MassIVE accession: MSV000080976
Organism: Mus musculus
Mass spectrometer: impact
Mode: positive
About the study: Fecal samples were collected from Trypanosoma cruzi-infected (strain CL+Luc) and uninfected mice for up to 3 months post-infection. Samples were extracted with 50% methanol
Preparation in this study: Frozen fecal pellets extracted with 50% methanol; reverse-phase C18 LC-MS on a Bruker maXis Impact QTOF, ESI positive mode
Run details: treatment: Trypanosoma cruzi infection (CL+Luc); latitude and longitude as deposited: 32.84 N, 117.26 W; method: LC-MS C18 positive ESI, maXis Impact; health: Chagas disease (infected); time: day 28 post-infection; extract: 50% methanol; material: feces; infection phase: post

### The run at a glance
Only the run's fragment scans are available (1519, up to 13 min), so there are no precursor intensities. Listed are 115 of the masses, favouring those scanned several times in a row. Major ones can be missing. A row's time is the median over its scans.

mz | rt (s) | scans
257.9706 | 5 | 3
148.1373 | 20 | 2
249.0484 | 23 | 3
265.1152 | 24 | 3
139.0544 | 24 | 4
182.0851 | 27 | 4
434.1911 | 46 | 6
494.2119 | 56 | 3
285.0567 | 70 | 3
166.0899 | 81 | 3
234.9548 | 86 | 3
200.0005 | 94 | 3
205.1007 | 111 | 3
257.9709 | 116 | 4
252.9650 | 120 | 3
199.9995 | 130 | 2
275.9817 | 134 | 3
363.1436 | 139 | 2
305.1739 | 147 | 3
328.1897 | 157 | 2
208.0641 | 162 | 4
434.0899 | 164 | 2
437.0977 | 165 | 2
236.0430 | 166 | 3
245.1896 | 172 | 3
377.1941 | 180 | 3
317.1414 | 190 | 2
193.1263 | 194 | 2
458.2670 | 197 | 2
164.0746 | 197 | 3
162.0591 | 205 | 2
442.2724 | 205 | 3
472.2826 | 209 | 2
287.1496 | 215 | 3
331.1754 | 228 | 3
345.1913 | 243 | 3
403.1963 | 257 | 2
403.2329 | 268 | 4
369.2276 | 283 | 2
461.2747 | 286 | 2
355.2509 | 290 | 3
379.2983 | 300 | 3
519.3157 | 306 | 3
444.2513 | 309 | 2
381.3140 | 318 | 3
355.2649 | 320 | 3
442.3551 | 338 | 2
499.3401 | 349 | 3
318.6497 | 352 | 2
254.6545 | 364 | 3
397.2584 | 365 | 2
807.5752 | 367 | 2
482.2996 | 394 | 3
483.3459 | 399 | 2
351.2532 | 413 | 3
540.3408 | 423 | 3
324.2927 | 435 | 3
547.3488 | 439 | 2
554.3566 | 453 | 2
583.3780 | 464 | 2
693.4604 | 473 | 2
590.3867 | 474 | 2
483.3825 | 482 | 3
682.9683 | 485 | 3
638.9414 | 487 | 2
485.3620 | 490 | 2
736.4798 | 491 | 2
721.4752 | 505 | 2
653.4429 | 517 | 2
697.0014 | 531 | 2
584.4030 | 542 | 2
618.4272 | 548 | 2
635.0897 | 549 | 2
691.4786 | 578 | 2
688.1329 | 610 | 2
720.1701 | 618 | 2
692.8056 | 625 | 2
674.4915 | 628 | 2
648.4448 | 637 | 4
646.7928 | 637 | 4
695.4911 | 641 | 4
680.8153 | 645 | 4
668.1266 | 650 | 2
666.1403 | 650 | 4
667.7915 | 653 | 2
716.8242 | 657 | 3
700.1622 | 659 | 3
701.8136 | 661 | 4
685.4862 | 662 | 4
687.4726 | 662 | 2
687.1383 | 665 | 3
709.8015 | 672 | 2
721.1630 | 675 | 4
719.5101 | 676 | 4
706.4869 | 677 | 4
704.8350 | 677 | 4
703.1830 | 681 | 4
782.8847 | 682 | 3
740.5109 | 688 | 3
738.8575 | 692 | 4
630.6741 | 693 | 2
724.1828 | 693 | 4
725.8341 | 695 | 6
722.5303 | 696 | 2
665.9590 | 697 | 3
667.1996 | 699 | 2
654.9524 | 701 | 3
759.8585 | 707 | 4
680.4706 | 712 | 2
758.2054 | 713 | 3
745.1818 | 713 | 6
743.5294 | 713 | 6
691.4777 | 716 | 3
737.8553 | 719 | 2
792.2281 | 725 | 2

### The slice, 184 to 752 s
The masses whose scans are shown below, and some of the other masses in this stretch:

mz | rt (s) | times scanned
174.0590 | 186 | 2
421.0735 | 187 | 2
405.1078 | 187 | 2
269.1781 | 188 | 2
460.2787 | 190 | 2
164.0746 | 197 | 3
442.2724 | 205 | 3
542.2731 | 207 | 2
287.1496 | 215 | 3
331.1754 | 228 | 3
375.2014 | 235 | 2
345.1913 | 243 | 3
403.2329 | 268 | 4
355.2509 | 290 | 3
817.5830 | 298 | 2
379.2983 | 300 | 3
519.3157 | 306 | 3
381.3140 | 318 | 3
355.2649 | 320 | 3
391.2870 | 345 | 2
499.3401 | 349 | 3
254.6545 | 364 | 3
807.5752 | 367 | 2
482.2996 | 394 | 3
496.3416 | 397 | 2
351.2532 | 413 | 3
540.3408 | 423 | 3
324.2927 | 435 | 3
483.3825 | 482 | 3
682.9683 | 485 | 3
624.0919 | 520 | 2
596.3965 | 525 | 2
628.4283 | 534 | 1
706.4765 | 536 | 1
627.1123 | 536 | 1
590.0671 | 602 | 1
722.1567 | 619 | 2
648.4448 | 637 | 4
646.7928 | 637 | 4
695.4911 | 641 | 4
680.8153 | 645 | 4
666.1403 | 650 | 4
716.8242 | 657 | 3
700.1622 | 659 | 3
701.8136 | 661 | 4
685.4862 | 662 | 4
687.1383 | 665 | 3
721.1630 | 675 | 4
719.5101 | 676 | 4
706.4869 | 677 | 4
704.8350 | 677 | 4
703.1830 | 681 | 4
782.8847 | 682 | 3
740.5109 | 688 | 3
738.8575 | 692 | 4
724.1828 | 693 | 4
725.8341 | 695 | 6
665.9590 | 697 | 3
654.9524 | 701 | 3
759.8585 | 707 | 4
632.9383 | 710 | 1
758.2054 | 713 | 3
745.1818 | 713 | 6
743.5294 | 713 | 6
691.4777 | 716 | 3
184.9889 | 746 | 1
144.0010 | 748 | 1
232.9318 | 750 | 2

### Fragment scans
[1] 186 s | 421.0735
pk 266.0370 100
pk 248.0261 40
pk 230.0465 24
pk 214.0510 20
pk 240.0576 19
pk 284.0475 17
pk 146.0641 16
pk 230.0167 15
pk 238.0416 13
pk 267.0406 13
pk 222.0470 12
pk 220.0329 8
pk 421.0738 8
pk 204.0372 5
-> Candidate ion formulas, none certain: C18H17N2O8S+ 0.14. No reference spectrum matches.

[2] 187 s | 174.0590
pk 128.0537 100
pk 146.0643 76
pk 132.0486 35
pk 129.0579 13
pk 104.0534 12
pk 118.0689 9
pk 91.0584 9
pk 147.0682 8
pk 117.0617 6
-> Ion formula probably C7H12NO2S+. Estimated probability 0.51.
Peak assignments: m/z 146.0643 C6H12NOS+ loss of CO; m/z 132.0486 C5H10NOS+ loss of C2H2O; m/z 128.0537 C6H10NS+ loss of CH2O2; m/z 118.0689 C5H12NS+ loss of C2O2; m/z 104.0534 C4H10NS+ loss of C3H2O2; m/z 91.0584 C4H11S+ loss of C3HNO2

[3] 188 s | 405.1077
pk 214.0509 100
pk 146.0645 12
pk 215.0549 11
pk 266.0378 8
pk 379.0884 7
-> Reads as metal adduct ion. Estimated probability 0.56.

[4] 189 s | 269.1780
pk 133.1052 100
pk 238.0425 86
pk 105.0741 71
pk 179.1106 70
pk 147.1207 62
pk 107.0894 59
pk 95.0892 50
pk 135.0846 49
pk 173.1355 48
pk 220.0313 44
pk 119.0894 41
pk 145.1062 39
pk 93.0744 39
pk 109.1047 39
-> Ion formula probably C15H25O4+. This scan alone may not settle the call. Much of the strong signal is not assigned to this ion.

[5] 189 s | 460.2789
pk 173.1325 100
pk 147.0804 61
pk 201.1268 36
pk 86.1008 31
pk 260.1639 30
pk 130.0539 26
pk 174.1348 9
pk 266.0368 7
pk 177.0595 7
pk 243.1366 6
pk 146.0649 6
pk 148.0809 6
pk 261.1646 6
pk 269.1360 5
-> Ion C20H38N5O7+, likely [M+H]+ of C20H37N5O7; structure open. Estimated probability 0.95.
Peak assignments: m/z 269.1360 C9H21N2O7+; m/z 243.1366 C11H19N2O4+; m/z 201.1268 C12H15N3+•; m/z 173.1325 C13H17+; m/z 130.0539 C8H6N2+•

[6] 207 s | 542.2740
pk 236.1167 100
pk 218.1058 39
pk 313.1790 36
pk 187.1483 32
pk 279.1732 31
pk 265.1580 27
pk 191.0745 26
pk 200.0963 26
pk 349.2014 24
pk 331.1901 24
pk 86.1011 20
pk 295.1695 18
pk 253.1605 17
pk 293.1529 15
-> Ion C25H40N3O10+, likely [M+H]+ of C25H39N3O10; structure open. Estimated probability 0.90. Class: Carboxylic acids and derivatives.
Peak assignments: m/z 331.1901 C15H27N2O6+; m/z 313.1790 C15H25N2O5+; m/z 293.1529 C15H21N2O4+; m/z 279.1732 C15H23N2O3+; m/z 265.1580 C17H19N3+•; m/z 253.1605 C18H21O+; m/z 236.1167 C12H16N2O3+•; m/z 218.1058 C12H14N2O2+•; m/z 200.0963 C12H12N2O+•; m/z 191.0745 C14H9N+•; m/z 187.1483 C14H19+
Structure candidates for C25H39N3O10 [M+H]+, most likely first: CC(C)CC(NC(=O)C(NCC(=O)C(O)C(O)C(O)CO)C(C)O)C(=O)NC(Cc1ccccc1)C(=O)O (in silico) (15%); CCC(C)C(NC(=O)C(NCC(=O)C(O)C(O)C(O)CO)C(C)O)C(=O)NC(Cc1ccccc1)C(=O)O (in silico) (3%); something else (82%)

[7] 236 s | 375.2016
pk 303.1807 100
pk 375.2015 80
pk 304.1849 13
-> Ion C16H32NaO8+, likely [M+Na]+ of C16H32O8; structure open. Estimated probability 0.95. Class: Carboxylic acids and derivatives.
Structure candidates for C16H32O8 [M+Na]+, most likely first: CCCOCCOCCOCCOCCOCCOCCC(=O)O (10%); CC(C)OCCOCCOCCOCCOCCOCCC(=O)O (8%); something else (82%)

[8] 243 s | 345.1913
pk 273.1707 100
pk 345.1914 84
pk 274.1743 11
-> Ion C15H30NaO7+, likely [M+Na]+ of C15H30O7; structure open. Estimated probability 0.98.
Peak assignments: m/z 345.1914 C15H30NaO7+ (precursor); m/z 273.1707 C14H25O5+
Structure candidates for C15H30O7 [M+Na]+, most likely first: CC(O)COC(C)COC(C)COC(C)COCCC(=O)O (22%); CC(O)COC(C)COC(C)COC(C)COC(C)C(=O)O (in silico) (12%); CCCCOCCOCCOCCOCCOCCC(=O)O (7%); something else (59%)

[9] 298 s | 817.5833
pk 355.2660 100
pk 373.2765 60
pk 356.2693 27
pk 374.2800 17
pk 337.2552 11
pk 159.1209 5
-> Ion formula probably C48H81O10+. Estimated probability 0.72.
Peak assignments: m/z 373.2765 C24H37O3+; m/z 355.2660 C24H35O2+; m/z 337.2552 C24H33O+

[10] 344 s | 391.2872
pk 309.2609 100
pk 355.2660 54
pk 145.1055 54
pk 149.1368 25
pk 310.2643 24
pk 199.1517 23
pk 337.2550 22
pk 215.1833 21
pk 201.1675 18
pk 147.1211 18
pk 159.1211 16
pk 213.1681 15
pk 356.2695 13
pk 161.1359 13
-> Neutral formula C24H38O4 ([M+H]+); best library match 12-Ketolithocholic acid, SMILES CC(CCC(=O)O)C1CCC2C3CCC4CC(O)CCC4(C)C3CC(=O)C12C.
Peak assignments: m/z 355.2660 C24H35O2+ loss of 2 H2O; m/z 337.2550 C24H33O+ loss of 3 H2O; m/z 309.2609 C23H33+

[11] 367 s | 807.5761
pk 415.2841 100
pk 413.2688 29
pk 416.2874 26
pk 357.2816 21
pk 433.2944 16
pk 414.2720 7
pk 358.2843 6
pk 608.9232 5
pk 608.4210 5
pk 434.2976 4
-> Ion formula C48H80NaO8+; adduct and structure open. Estimated probability 1.00. Class: Steroids and steroid derivatives.
Peak assignments: m/z 433.2944 C24H42NaO5+; m/z 415.2841 C24H40NaO4+; m/z 357.2816 C24H37O2+

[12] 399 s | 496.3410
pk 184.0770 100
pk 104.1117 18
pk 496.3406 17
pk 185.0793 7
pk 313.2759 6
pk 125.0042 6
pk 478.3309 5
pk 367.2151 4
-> Ion formula C24H51NO7P+; adduct and structure open. Estimated probability 0.99.
Peak assignments: m/z 496.3406 C24H51NO7P+ (precursor); m/z 478.3309 C24H49NO6P+ loss of H2O; m/z 313.2759 C19H37O3+; m/z 184.0770 C12H10NO+

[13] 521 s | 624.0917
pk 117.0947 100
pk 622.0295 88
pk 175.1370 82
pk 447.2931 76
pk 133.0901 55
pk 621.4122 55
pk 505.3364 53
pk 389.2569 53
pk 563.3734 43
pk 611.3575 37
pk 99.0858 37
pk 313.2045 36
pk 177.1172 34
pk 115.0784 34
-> No confident formula. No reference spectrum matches.

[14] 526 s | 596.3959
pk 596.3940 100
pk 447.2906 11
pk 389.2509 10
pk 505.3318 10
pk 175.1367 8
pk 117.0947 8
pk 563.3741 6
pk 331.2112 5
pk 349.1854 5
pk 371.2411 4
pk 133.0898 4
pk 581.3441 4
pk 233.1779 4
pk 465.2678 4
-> Neutral losses: C3H9NO2 to 505.3318. No confident formula. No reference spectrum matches.

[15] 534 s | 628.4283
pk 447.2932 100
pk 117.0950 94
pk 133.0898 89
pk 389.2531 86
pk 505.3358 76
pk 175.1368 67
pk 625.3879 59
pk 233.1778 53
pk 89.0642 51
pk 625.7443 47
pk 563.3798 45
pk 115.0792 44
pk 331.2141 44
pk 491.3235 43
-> Reads as siloxane background ion. This scan alone may not settle the call. Estimated probability 0.93.

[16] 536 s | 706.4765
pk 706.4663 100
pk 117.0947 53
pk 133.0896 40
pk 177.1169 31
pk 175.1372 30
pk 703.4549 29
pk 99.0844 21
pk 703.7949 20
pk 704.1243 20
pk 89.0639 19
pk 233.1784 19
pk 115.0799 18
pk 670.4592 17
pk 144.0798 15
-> Ion formula probably C36H68NO12+. The call may need more than this one scan.

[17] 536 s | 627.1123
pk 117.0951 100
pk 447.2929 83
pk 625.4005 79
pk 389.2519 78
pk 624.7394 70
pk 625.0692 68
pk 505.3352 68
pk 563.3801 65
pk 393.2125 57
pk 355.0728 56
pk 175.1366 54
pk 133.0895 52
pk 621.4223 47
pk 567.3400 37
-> Reads as siloxane background ion. This scan alone may not settle the call. Estimated probability 0.93.

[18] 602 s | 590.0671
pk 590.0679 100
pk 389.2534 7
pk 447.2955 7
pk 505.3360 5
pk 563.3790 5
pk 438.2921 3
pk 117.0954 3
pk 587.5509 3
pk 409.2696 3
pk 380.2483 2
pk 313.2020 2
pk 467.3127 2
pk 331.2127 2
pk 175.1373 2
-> Reads as inorganic or metal-containing ion. This scan alone may not settle the call. Estimated probability 0.76.

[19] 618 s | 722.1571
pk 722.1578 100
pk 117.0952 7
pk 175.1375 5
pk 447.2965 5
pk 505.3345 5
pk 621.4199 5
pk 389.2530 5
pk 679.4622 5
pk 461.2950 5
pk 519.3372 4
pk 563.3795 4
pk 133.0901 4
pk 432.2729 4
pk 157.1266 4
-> Formula only (level 4): C33H36BrF2N5O4, [M+K]+.
Peak assignments: m/z 722.1578 C33H36BrF2KN5O4+ (precursor); m/z 461.2950 C28H36FN5+•; m/z 447.2965 C28H36FN4+; m/z 133.0901 C4H10FN4+

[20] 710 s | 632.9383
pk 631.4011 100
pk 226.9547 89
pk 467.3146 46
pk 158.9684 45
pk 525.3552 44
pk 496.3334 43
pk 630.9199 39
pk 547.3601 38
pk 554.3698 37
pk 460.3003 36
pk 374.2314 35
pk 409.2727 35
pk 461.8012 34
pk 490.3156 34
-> Reads as inorganic or metal-containing ion. This scan alone may not settle the call. Estimated probability 0.74.

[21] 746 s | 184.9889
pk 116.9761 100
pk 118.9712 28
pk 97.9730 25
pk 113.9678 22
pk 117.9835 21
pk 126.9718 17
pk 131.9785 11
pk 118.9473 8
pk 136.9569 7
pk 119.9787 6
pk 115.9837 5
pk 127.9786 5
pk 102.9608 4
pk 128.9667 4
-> Reads as inorganic or metal-containing ion. Estimated probability 0.80.

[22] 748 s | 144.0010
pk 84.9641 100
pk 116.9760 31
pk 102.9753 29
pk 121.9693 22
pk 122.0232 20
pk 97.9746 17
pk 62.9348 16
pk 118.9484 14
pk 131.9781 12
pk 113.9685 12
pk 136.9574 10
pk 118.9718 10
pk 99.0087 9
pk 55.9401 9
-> Reads as inorganic or metal-containing ion. Estimated probability 0.80.

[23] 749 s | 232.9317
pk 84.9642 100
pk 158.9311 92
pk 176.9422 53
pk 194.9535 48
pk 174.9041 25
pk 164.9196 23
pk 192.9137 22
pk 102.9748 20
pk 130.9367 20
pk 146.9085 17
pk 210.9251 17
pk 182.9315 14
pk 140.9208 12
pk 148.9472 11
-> Reads as inorganic or metal-containing ion. Estimated probability 0.80.

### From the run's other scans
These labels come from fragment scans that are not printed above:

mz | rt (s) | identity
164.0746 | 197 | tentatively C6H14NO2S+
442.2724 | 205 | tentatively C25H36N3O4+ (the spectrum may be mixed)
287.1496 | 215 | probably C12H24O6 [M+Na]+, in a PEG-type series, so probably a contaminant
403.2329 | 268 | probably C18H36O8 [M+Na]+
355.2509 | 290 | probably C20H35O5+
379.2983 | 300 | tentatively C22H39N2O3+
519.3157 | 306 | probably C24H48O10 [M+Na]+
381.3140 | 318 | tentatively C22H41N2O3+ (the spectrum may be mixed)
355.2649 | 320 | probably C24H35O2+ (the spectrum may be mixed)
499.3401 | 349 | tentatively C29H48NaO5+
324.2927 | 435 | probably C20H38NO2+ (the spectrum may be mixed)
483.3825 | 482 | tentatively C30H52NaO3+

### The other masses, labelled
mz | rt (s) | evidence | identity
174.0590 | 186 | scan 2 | tentatively C7H12NO2S+
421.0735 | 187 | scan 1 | unlabelled
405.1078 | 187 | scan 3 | probably a metal adduct ion
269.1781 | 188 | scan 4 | tentatively C15H25O4+ (the spectrum may be mixed)
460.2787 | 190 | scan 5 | probably C20H37N5O7 [M+H]+
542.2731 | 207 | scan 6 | probably C25H39N3O10 [M+H]+
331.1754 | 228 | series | probably a PEG-type polymer or detergent, in a series with steps of C2H4O
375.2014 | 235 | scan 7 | probably C16H32O8 [M+Na]+, in a PEG-type series, so probably a contaminant
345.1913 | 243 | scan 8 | probably C15H30O7 [M+Na]+, in a PEG-type series, so probably a contaminant
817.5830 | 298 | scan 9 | tentatively C48H81O10+
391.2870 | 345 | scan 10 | putatively 12-Ketolithocholic acid, C24H38O4 [M+H]+
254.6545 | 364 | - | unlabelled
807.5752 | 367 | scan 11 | C48H80NaO8+
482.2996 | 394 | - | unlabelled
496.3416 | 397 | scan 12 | C24H51NO7P+
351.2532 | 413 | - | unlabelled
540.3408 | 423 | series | probably a PEG-type polymer or detergent, in a series with steps of C2H4O
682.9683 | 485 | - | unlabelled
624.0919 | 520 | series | probably a PEG-type polymer or detergent, in a series with steps of C2H4O
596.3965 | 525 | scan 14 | unlabelled
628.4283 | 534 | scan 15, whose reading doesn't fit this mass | unlabelled
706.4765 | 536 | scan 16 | tentatively C36H68NO12+
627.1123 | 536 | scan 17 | probably a siloxane background ion
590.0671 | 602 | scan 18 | probably an inorganic or metal-containing ion
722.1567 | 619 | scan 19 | probably C33H36BrF2N5O4 [M+K]+
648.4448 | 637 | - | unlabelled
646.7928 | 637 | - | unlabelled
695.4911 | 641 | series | probably a PEG-type polymer or detergent, in a series with steps of C2H4O
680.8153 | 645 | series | probably a PEG-type polymer or detergent, in a series with steps of C2H4O
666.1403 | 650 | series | probably a PEG-type polymer or detergent, in a series with steps of C2H4O
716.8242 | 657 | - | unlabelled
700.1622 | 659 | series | probably a PEG-type polymer or detergent, in a series with steps of C2H4O
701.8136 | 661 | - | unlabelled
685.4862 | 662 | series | probably a PEG-type polymer or detergent, in a series with steps of C2H4O
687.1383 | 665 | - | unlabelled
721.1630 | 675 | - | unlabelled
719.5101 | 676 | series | probably a PEG-type polymer or detergent, in a series with steps of C2H4O
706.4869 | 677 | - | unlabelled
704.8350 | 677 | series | probably a PEG-type polymer or detergent, in a series with steps of C2H4O
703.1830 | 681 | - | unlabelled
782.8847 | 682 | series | probably a PEG-type polymer or detergent, in a series with steps of C2H4O
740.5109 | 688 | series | probably a PEG-type polymer or detergent, in a series with steps of C2H4O
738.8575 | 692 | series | probably a PEG-type polymer or detergent, in a series with steps of C2H4O
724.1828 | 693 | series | probably a PEG-type polymer or detergent, in a series with steps of C2H4O
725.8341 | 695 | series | probably a PEG-type polymer or detergent, in a series with steps of C2H4O
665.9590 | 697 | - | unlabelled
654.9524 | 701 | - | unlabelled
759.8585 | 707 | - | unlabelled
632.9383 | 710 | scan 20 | probably an inorganic or metal-containing ion
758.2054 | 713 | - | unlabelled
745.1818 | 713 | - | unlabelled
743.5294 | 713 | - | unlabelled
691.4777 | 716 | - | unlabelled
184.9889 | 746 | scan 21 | probably an inorganic or metal-containing ion
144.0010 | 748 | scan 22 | probably an inorganic or metal-containing ion
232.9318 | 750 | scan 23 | probably an inorganic or metal-containing ion